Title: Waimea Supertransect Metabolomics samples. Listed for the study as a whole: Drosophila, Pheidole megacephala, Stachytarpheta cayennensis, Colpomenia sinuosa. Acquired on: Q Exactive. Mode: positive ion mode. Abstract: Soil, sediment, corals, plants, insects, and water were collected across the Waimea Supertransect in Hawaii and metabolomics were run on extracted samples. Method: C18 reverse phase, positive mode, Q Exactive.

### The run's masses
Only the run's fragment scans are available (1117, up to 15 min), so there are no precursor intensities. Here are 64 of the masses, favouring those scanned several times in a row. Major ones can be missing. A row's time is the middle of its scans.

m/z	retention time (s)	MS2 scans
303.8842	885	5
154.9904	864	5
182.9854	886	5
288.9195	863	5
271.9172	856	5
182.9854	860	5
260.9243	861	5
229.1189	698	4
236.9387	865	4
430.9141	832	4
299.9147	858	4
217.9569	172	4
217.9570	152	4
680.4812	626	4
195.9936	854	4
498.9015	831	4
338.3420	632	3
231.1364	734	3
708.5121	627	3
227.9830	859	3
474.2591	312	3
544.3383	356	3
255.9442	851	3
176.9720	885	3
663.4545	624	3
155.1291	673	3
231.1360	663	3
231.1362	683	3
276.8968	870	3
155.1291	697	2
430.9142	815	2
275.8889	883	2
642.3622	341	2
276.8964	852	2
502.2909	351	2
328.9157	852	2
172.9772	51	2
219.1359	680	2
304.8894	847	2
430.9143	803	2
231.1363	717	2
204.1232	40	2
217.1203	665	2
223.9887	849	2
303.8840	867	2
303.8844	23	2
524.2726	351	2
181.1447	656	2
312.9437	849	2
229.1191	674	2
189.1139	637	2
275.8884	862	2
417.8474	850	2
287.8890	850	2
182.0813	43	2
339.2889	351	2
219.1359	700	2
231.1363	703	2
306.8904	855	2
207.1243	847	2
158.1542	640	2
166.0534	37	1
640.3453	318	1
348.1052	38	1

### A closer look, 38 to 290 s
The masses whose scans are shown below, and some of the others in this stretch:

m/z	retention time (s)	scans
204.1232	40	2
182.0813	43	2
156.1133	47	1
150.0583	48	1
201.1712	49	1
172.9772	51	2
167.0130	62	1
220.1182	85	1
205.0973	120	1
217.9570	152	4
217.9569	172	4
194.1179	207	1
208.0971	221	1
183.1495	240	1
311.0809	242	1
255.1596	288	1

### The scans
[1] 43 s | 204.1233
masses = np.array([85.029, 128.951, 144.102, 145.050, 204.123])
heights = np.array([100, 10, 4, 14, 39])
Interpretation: Acetylcarnitine, CC(=O)OC(CC(=O)O)C[N+](C)(C)C; C9H18NO4, [M]+. No standard was run.
Structure candidates for C9H18NO4 [M]+, most likely first:
- Acetylcarnitine, CC(=O)OC(CC(=O)O)C[N+](C)(C)C (0.96)
- not listed (0.04)
Peak assignments:
- 85.029 C4H5O2+ acylcarnitine marker
- 144.102 C7H14NO2+ (loss of C2H4O2)
- 145.050 C6H9O4+ (*CC(CC(=O)O)OC(C)=O)
- 204.123 C9H18NO4+ precursor

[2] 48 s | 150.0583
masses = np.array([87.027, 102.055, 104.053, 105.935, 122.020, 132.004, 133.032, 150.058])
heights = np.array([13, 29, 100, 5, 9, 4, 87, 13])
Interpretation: Methionine, CSCCC(N)C(=O)O; C5H11NO2S, [M+H]+. No standard was run.
Structure candidates for C5H11NO2S [M+H]+, most likely first:
- Methionine, CSCCC(N)C(=O)O (0.91)
- not listed (0.09)
Peak assignments:
- 87.027 C4H7S+ (loss of CH5NO2)
- 102.055 C4H8NO2+ (loss of CH4S)
- 104.053 C4H10NS+ (loss of CH2O2)
- 133.032 C5H9O2S+ (loss of NH3)
- 150.058 C5H12NO2S+ precursor

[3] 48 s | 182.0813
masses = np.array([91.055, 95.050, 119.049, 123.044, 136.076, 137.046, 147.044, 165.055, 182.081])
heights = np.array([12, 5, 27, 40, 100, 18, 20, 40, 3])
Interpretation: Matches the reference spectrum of Tyrosine. Formula C9H11NO3, ion [M+H]+, structure c1(CC(N)C(=O)O)ccc(O)cc1. Regioisomers cannot be ruled out by MS2.
Peak assignments:
- 91.055 C7H7+ (loss of C2H5NO3)
- 95.050 C6H7O+ (loss of C3H5NO2)
- 119.049 C8H7O+ (loss of CH5NO2)
- 123.044 C7H7O2+ (loss of C2H5NO)
- 136.076 C8H10NO+ (loss of CH2O2)
- 147.044 C9H7O2+ (loss of H2O + NH3)
- 165.055 C9H9O3+ (loss of NH3)
- 182.081 C9H12NO3+ precursor

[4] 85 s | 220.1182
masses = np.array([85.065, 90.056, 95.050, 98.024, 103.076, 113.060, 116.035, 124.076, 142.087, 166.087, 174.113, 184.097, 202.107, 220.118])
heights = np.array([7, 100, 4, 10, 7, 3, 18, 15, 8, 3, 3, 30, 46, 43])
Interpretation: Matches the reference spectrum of pantothenic acid. Formula C9H17NO5, ion [M+H]+, structure CC(C)(CO)C(O)C(=O)NCCC(=O)O. Stereochemistry is not determined.
Peak assignments:
- 85.065 C5H9O+ (loss of C4H9NO4)
- 90.056 C3H8NO2+ (loss of C6H10O3)
- 95.050 C6H7O+
- 98.024 C4H4NO2+
- 103.076 C5H11O2+ (*C(O)C(C)(C)CO)
- 113.060 C6H9O2+ (loss of C3H9NO3)
- 116.035 C4H6NO3+ (*C(=O)NCCC(=O)O)
- 124.076 C7H10NO+
- 142.087 C7H12NO2+ (loss of C2H6O3)
- 166.087 C9H12NO2+ (loss of 3 H2O)
- 174.113 C8H16NO3+ (loss of CH2O2)
- 184.097 C9H14NO3+ (loss of 2 H2O)
- 202.107 C9H16NO4+ (loss of H2O)
- 220.118 C9H18NO5+ precursor

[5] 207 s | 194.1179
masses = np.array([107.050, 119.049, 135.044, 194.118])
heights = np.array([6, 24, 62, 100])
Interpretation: Ion formula C11H16NO2+; adduct and structure open.
Peak assignments:
- 107.050 C7H7O+ (loss of C4H9NO)
- 119.049 C8H7O+ (loss of C3H9NO)
- 135.044 C8H7O2+ (loss of C3H9N)
- 194.118 C11H16NO2+ precursor

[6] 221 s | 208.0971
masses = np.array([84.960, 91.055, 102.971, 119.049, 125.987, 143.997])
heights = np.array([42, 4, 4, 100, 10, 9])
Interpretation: Ion formula C11H14NO3+; adduct and structure open.
Peak assignments:
- 119.049 C8H7O+ (loss of C3H7NO2)

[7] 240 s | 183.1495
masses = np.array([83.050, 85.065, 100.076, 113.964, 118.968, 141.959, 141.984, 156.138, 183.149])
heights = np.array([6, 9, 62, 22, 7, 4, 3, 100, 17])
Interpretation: C10H19N2O+; most likely C10H18N2O as [M+H]+. No structure assigned.
Peak assignments:
- 83.050 C5H7O+ (loss of C5H12N2)
- 85.065 C5H9O+ (loss of C5H10N2)
- 100.076 C5H10NO+ (loss of C5H9N)
- 156.138 C9H18NO+ (loss of HCN)
- 183.149 C10H19N2O+ precursor

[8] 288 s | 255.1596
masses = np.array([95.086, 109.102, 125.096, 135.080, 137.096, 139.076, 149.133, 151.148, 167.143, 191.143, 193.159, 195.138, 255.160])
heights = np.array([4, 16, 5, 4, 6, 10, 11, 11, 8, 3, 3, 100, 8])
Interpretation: Ion formula C14H23O4+; adduct and structure open.
Peak assignments:
- 95.086 C7H11+ (loss of C7H12O4)
- 109.102 C8H13+ (loss of C6H10O4)
- 125.096 C8H13O+ (loss of C6H10O3)
- 137.096 C9H13O+ (loss of C5H10O3)
- 139.076 C8H11O2+ (loss of C6H12O2)
- 149.133 C11H17+ (loss of C3H6O4)
- 151.148 C11H19+ (loss of C3H4O4)
- 167.143 C11H19O+ (loss of C3H4O3)
- 195.138 C12H19O2+ (loss of C2H4O2)
- 255.160 C14H23O4+ precursor

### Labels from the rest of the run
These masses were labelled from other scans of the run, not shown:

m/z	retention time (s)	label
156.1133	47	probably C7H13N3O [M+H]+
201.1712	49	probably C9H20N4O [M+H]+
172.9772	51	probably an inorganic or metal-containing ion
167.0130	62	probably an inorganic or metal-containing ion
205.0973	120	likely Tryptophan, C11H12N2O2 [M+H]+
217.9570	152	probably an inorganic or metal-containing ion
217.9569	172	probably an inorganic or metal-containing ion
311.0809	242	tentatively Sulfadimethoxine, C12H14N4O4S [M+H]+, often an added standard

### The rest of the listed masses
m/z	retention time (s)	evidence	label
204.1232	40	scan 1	Acetylcarnitine, C9H18NO4 [M]+
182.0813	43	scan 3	putatively Tyrosine, C9H11NO3 [M+H]+
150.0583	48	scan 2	Methionine, C5H11NO2S [M+H]+
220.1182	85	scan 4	putatively pantothenic acid, C9H17NO5 [M+H]+
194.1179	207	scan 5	C11H16NO2+
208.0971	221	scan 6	C11H14NO3+
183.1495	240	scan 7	probably C10H18N2O [M+H]+
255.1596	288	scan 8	C14H23O4+